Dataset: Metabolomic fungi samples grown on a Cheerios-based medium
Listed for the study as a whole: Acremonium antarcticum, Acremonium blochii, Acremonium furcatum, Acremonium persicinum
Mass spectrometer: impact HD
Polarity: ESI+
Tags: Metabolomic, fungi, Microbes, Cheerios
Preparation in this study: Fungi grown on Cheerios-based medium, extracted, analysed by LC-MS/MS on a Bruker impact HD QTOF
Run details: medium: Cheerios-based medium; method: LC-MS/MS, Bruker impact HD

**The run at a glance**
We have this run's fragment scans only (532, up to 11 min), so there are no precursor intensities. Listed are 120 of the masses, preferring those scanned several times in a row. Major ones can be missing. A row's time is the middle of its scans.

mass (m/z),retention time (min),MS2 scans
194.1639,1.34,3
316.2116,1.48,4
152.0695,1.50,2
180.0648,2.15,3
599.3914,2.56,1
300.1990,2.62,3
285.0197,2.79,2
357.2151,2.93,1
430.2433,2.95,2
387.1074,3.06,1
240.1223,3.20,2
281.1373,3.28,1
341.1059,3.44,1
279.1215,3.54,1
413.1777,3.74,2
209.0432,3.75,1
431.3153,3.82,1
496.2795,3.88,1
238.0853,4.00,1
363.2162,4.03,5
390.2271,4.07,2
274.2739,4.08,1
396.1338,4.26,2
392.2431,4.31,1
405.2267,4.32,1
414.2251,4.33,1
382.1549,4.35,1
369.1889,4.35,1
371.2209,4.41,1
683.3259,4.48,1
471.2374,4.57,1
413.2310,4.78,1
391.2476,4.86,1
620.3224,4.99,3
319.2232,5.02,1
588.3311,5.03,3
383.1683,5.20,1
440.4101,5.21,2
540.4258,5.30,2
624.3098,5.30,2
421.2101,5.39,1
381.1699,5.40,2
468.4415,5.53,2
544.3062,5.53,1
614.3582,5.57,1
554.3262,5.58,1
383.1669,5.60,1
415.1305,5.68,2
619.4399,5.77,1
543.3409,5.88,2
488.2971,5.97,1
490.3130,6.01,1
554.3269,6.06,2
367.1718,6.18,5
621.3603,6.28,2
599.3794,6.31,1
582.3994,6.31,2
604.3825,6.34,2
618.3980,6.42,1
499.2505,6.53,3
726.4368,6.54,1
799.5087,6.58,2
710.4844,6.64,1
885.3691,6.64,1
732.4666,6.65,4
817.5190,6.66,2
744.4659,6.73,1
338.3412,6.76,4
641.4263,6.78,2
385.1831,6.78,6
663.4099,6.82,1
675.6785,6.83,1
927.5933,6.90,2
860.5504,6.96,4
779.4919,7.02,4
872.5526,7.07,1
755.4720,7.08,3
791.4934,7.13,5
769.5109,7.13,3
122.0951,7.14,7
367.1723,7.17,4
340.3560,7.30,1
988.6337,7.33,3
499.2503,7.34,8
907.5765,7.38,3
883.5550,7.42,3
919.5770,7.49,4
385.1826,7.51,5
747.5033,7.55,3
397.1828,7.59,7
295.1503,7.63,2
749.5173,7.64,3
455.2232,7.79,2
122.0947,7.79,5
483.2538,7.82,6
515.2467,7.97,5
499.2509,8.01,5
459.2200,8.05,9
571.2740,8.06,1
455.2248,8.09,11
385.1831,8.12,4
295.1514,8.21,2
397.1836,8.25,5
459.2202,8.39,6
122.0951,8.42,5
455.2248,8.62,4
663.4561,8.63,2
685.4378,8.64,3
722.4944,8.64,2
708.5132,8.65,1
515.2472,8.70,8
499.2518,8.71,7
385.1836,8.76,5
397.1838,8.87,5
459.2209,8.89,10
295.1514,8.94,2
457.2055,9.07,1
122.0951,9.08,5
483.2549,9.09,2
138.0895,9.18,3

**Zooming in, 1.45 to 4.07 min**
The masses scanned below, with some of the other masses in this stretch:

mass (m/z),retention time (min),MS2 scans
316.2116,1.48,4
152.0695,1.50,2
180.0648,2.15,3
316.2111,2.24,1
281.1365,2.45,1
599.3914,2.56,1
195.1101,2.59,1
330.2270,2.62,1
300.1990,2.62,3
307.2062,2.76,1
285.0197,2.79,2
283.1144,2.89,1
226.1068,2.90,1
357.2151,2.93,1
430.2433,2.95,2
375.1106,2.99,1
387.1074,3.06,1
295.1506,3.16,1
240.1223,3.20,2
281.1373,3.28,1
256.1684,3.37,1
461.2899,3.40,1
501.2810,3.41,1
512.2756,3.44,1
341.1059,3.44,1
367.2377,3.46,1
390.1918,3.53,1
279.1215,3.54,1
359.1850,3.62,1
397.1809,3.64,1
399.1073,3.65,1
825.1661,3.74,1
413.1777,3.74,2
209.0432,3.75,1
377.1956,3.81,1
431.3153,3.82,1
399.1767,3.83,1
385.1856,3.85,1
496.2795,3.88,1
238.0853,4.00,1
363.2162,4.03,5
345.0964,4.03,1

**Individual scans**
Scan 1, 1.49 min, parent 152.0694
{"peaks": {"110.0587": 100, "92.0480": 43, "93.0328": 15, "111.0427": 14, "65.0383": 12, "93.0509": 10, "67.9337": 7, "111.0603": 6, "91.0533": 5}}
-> Likely Acetaminophen, CC(=O)Nc1ccc(O)cc1 (C8H9NO2, [M+H]+). Estimated probability 0.88.
Ranked candidates for C8H9NO2 [M+H]+: Acetaminophen, CC(=O)Nc1ccc(O)cc1: 0.88; something else: 0.12
Peaks: 65.0383: C5H5+ loss of C3H5NO2; 91.0533: C7H7+ loss of CH3NO2; 92.0480: C6H6N+ loss of C2H4O2; 93.0328: C6H5O+ (*c1ccc(O)cc1); 110.0587: C6H8NO+ loss of C2H2O; 111.0427: C6H7O2+ loss of C2H3N

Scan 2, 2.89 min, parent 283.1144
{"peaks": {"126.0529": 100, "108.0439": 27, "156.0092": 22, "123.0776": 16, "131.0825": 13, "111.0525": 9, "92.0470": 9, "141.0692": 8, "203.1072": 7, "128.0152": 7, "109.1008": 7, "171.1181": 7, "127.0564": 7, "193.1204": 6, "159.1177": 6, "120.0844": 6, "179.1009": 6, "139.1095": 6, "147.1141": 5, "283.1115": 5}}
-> By mass alone: 141.0692 C11H9+, 109.1008 C8H13+, 108.0439 C6H6NO+.

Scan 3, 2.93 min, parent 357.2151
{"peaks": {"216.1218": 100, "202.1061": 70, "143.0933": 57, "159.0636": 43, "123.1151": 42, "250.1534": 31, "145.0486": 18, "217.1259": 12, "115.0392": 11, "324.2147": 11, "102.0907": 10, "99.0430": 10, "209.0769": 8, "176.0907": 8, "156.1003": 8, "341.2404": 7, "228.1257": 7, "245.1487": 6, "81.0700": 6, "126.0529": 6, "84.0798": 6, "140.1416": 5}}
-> Probably not a sample metabolite as such: magnesium adduct ion, MgC17H34N2O2Cl+. Estimated probability 0.51.

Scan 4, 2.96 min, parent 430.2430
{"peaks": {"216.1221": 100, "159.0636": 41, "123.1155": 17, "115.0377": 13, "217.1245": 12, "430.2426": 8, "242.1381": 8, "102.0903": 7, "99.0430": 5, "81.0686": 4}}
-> Likely COC(=O)CCC(=O)OCCN1C(C)(C)CC(OC(=O)CCC(=O)OC)CC1(C)C (C21H35NO8, [M+H]+). Estimated probability 0.78.
Ranked candidates for C21H35NO8 [M+H]+: COC(=O)CCC(=O)OCCN1C(C)(C)CC(OC(=O)CCC(=O)OC)CC1(C)C: 0.78; something else: 0.22
Peaks: 81.0686: C6H9+; 99.0430: C5H7O2+; 102.0903: C5H12NO+; 115.0377: C5H7O3+ (*C(=O)CCC(=O)OC); 123.1155: C9H15+; 159.0636: C7H11O4+ (*CCOC(=O)CCC(=O)OC); 216.1221: C10H18NO4+; 430.2426: C21H36NO8+ (precursor)

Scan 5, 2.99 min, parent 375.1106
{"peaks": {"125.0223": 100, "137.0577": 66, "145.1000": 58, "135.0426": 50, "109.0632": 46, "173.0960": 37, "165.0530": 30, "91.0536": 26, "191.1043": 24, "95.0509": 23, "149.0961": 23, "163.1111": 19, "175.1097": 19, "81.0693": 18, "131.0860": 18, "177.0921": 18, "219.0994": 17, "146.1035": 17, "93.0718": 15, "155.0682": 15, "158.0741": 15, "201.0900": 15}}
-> By mass alone: 163.1111 C11H15O+, 145.1000 C11H13+, 125.0223 C6H5O3+, 91.0536 C7H7+, 81.0693 C6H9+.

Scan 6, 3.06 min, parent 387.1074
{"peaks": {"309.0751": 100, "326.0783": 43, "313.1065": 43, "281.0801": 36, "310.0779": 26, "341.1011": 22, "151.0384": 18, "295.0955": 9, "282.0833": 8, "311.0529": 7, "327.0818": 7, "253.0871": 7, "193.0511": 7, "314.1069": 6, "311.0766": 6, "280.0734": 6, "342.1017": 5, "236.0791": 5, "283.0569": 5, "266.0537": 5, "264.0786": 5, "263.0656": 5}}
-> Ion formula C20H19O8+; adduct and structure open. A better scan would help confirm this.

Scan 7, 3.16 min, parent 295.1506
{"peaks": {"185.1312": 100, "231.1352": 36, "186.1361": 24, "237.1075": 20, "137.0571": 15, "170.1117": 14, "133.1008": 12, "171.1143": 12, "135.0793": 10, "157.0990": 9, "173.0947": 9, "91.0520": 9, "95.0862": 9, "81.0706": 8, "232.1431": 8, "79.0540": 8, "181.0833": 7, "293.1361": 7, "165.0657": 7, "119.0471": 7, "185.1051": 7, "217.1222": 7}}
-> By mass alone: 133.1008 C10H13+, 79.0540 C6H7+.

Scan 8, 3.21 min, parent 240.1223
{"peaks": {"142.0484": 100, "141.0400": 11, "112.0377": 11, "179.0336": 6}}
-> Likely Dihydroisoflavipucine, Cc1cc2c(c(=O)[nH]1)OC(C(O)CC(C)C)O2 (C12H17NO4, [M+H]+). A better scan would help confirm this. Estimated probability 0.76.
Ranked candidates for C12H17NO4 [M+H]+: Dihydroisoflavipucine, Cc1cc2c(c(=O)[nH]1)OC(C(O)CC(C)C)O2: 0.76; something else: 0.24
Peaks: 112.0377: C5H6NO2+; 141.0400: C6H7NO3+•; 142.0484: C6H8NO3+ loss of C6H10O

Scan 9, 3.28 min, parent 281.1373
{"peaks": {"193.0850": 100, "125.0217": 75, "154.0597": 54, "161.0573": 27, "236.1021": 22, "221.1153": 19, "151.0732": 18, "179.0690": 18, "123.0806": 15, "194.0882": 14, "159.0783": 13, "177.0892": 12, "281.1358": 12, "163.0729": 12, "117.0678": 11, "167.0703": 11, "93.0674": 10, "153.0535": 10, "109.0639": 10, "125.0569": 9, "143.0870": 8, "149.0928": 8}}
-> Ion formula C15H21O5+; adduct and structure open. Estimated probability 0.92.
Peaks: 109.0639: C7H9O+; 125.0217: C6H5O3+; 151.0732: C9H11O2+; 153.0535: C8H9O3+; 159.0783: C11H11O+; 177.0892: C11H13O2+; 179.0690: C10H11O3+; 193.0850: C11H13O3+ loss of C4H8O2; 221.1153: C13H17O3+ loss of C2H4O2; 236.1021: C13H16O4+•; 281.1358: C15H21O5+ (precursor)

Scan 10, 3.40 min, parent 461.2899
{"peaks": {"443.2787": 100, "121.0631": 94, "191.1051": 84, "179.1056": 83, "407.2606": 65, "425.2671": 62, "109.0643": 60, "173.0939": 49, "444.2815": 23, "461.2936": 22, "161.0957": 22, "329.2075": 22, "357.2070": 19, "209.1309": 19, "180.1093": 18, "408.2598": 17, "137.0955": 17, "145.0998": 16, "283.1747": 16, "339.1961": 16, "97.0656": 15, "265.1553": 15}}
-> Ion formula probably C27H41O6+. Estimated probability 0.90.
Peaks: 109.0643: C7H9O+; 121.0631: C8H9O+; 137.0955: C9H13O+; 145.0998: C11H13+; 161.0957: C11H13O+; 173.0939: C12H13O+; 179.1056: C11H15O2+; 191.1051: C12H15O2+; 209.1309: C16H17+; 329.2075: C21H29O3+; 425.2671: C27H37O4+ loss of 2 H2O

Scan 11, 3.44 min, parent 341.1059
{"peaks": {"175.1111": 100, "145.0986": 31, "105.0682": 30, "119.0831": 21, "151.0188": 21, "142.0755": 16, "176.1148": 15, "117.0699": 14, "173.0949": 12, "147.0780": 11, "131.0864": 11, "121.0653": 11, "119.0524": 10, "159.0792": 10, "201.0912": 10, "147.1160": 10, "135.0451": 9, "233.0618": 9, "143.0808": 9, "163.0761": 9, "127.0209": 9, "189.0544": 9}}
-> By mass alone: 147.1160 C11H15+.

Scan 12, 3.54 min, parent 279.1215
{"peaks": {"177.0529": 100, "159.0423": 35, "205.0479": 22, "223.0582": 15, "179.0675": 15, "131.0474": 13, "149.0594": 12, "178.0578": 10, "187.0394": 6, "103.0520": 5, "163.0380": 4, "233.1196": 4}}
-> Ion C15H19O5+, likely [M+H]+ of C15H18O5; structure open. Estimated probability 0.76.
Peaks: 131.0474: C9H7O+; 149.0594: C9H9O2+; 159.0423: C10H7O2+; 163.0380: C9H7O3+; 177.0529: C10H9O3+; 205.0479: C11H9O4+ loss of C4H10O; 223.0582: C11H11O5+ loss of C4H8

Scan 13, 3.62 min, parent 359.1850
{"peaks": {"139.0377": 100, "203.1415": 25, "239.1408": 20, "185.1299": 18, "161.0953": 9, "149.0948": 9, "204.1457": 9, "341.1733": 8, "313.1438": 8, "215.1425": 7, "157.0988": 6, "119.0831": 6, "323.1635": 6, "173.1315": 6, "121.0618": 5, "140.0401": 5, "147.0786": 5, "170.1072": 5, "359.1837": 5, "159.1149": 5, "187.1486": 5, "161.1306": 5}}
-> Ion C21H27O5+, likely [M+H]+ of C21H26O5; structure open. Estimated probability 0.93. Likely class: Naphthopyrans.
Peaks: 139.0377: C7H7O3+; 147.0786: C10H11O+; 149.0948: C10H13O+; 159.1149: C12H15+; 161.0953: C11H13O+; 161.1306: C12H17+; 173.1315: C13H17+; 203.1415: C14H19O+; 239.1408: C17H19O+; 341.1733: C21H25O4+ loss of H2O; 359.1837: C21H27O5+ (precursor)

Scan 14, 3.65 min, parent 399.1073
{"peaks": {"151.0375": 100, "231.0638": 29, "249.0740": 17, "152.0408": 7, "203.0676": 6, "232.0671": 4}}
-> Tentatively Mitorubrinol, Cc1cc(O)cc(O)c1C(=O)OC1(C)C(=O)C=C2C=C(C=CCO)OC=C2C1=O or a related isomer (C21H18O8, [M+H]+). Estimated probability 0.51.
Ranked candidates: Mitorubrinol, Cc1cc(O)cc(O)c1C(=O)OC1(C)C(=O)C=C2C=C(C=CCO)OC=C2C1=O as [M+H]+: 0.40; Montagnuphilone A, Cc1cc(O)cc(O)c1C(=O)OC1CC2=C(COC(C=CC(=O)O)=C2)C(=O)C1(C)O as [M+H-H2O]+: 0.04; something else: 0.56
Peaks: 151.0375: C8H7O3+; 203.0676: C12H11O3+; 231.0638: C13H11O4+; 249.0740: C13H13O5+

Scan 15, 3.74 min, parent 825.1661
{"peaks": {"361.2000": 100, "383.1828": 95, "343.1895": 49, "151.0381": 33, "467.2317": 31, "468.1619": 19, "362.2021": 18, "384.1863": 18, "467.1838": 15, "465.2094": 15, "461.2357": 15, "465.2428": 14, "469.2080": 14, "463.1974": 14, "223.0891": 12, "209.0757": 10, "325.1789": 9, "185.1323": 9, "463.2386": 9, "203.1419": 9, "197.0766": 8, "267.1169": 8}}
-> Ion formula probably C42H33O18+. A better scan would help confirm this.

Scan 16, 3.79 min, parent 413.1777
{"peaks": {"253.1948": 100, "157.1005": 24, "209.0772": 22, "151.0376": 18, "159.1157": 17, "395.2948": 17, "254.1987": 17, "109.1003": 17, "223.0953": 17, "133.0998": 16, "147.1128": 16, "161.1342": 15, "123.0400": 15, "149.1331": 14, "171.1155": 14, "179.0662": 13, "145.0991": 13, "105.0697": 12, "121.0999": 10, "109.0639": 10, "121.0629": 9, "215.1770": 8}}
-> By mass alone: 171.1155 C13H15+, 159.1157 C12H15+, 157.1005 C12H13+, 133.0998 C10H13+, 121.0999 C9H13+, 109.1003 C8H13+, 109.0639 C7H9O+, 105.0697 C8H9+.

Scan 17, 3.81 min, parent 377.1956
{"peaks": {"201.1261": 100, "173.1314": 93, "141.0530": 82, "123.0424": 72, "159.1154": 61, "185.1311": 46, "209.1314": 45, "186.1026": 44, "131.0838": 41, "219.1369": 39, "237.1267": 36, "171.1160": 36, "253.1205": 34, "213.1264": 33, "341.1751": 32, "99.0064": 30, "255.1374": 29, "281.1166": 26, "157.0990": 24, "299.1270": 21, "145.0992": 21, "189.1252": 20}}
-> 8-hydroxy-2,7,7,11,15-pentamethyl-5,12,16-trioxapentacyclo[9.8.0.0,.0,.0,]nonadec-13(18)-ene-3,17-dione, C21H28O6, [M+H]+, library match (level 2). SMILES CC1CC2=C(CC3C(C)(CCC4(O)C(C)(C)C5OC5C(=O)C34C)O2)C(=O)O1.
Peaks: 99.0064: C4H3O3+; 131.0838: C10H11+; 141.0530: C7H9O3+; 157.0990: C12H13+; 159.1154: C12H15+; 171.1160: C13H15+; 173.1314: C13H17+; 185.1311: C14H17+; 186.1026: C13H14O+•; 189.1252: C13H17O+; 201.1261: C14H17O+; 209.1314: C16H17+; 213.1264: C15H17O+; 219.1369: C14H19O2+

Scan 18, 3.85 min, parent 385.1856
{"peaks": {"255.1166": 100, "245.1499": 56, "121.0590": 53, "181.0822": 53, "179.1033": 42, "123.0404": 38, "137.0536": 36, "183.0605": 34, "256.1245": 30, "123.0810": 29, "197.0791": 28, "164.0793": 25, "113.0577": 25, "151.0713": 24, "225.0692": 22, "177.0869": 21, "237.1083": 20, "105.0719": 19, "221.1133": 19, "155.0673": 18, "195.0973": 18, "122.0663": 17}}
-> Ion formula probably C20H25N4O4+.

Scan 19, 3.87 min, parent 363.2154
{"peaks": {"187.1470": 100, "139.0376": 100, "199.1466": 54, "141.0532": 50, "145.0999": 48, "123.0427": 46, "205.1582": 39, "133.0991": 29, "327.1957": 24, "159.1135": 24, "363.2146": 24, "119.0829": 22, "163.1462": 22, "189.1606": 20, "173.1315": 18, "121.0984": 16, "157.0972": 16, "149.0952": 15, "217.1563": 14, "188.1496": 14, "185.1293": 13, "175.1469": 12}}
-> Ion formula C21H31O5+; adduct and structure open. Estimated probability 1.00.
Peaks: 139.0376: C7H7O3+; 141.0532: C7H9O3+; 145.0999: C11H13+; 149.0952: C10H13O+; 163.1462: C12H19+; 173.1315: C13H17+; 175.1469: C13H19+; 187.1470: C14H19+; 199.1466: C15H19+; 217.1563: C15H21O+; 363.2146: C21H31O5+ (precursor)

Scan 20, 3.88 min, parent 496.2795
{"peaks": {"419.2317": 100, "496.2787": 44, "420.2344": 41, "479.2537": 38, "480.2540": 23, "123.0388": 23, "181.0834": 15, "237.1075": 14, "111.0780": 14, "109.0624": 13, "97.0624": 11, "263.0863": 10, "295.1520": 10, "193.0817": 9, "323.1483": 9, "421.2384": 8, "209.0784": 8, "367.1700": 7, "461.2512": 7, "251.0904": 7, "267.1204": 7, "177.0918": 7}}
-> Ion formula probably C28H38N3O5+. Estimated probability 0.54.
Peaks: 109.0624: C5H7N3+•; 251.0904: C13H15O5+; 267.1204: C14H19O5+; 295.1520: C16H23O5+; 419.2317: C26H31N2O3+ loss of C2H7NO2; 496.2787: C28H38N3O5+ (precursor)

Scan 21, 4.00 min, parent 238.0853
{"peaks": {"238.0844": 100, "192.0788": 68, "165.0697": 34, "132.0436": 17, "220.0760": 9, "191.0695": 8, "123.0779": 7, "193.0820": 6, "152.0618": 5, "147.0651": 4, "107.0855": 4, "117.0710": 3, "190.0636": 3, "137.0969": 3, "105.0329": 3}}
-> Precursor loses CH2O2 to 192.0788. By mass alone: 107.0855 C8H11+.

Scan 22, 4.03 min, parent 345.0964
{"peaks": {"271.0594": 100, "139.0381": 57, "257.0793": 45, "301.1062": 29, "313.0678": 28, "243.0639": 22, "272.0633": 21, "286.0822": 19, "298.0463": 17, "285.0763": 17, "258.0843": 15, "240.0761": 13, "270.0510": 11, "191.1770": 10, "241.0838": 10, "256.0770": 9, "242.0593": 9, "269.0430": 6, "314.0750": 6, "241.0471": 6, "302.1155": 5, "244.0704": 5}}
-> Likely Trypacidin, COC(=O)C1=CC(=O)C=C(OC)C12Oc1cc(C)cc(OC)c1C2=O (C18H16O7, [M+H]+). Estimated probability 0.81.
Ranked candidates for C18H16O7 [M+H]+: Trypacidin, COC(=O)C1=CC(=O)C=C(OC)C12Oc1cc(C)cc(OC)c1C2=O: 0.81; something else: 0.19
Peaks: 139.0381: C7H7O3+; 240.0761: C15H12O3+•; 241.0471: C14H9O4+; 241.0838: C15H13O3+; 243.0639: C14H11O4+; 257.0793: C15H13O4+ loss of C3H4O3; 269.0430: C15H9O5+ loss of C3H8O2; 270.0510: C15H10O5+•; 286.0822: C16H14O5+•; 298.0463: C16H10O6+•; 313.0678: C17H13O6+ loss of CH4O

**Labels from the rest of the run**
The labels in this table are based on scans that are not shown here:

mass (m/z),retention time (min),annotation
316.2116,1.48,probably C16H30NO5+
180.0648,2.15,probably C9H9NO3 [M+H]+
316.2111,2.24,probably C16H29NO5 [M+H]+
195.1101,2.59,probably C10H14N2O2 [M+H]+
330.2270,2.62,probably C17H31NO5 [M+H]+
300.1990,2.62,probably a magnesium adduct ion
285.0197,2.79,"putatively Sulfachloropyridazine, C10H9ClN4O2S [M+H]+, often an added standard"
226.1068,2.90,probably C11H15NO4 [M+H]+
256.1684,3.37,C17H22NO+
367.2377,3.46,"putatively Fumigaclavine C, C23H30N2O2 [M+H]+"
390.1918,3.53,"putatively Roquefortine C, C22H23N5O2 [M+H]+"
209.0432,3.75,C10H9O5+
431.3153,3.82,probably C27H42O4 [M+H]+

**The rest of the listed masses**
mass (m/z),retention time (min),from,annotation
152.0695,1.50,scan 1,"likely Acetaminophen, C8H9NO2 [M+H]+"
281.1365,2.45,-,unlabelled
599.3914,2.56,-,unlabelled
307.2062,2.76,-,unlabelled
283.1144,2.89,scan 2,unlabelled
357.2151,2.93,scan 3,probably a magnesium adduct ion
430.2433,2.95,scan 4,"likely COC(=O)CCC(=O)OCCN1C(C)(C)CC(OC(=O)CCC(=O)OC)CC1(C)C, C21H35NO8 [M+H]+, usually a lab contaminant"
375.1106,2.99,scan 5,unlabelled
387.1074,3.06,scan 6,probably C20H19O8+
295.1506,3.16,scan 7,unlabelled
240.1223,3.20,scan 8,"likely Dihydroisoflavipucine, C12H17NO4 [M+H]+"
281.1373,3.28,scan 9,C15H21O5+
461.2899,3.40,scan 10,tentatively C27H41O6+
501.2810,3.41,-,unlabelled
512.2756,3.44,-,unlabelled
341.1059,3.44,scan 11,unlabelled
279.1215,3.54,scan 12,probably C15H18O5 [M+H]+
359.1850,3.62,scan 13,probably C21H26O5 [M+H]+
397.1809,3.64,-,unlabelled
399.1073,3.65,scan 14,"tentatively Mitorubrinol or an isomer, C21H18O8 [M+H]+"
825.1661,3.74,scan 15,tentatively C42H33O18+
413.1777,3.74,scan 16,unlabelled
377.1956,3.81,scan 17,"putatively 8-hydroxy-2,7,7,11,15-pentamethyl-5,12,16-trioxapentacyclo[9.8.0.0,.0,.0,]nonadec-13(18)-ene-3,17-dione, C21H28O6 [M+H]+"
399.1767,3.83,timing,probably [M+Na]+ of the molecule that gives 377.1956 (C21H28O6)
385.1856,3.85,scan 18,tentatively C20H25N4O4+
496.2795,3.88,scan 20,tentatively C28H38N3O5+
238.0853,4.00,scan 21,unlabelled
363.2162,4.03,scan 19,C21H31O5+
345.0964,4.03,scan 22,"likely Trypacidin, C18H16O7 [M+H]+"

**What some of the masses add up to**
- At 3.81 min, 2 masses probably come from one molecule, putatively 8-hydroxy-2,7,7,11,15-pentamethyl-5,12,16-trioxapentacyclo[9.8.0.0,.0,.0,]nonadec-13(18)-ene-3,17-dione (C21H28O6): 377.1956 [M+H]+ and 399.1767 [M+Na]+.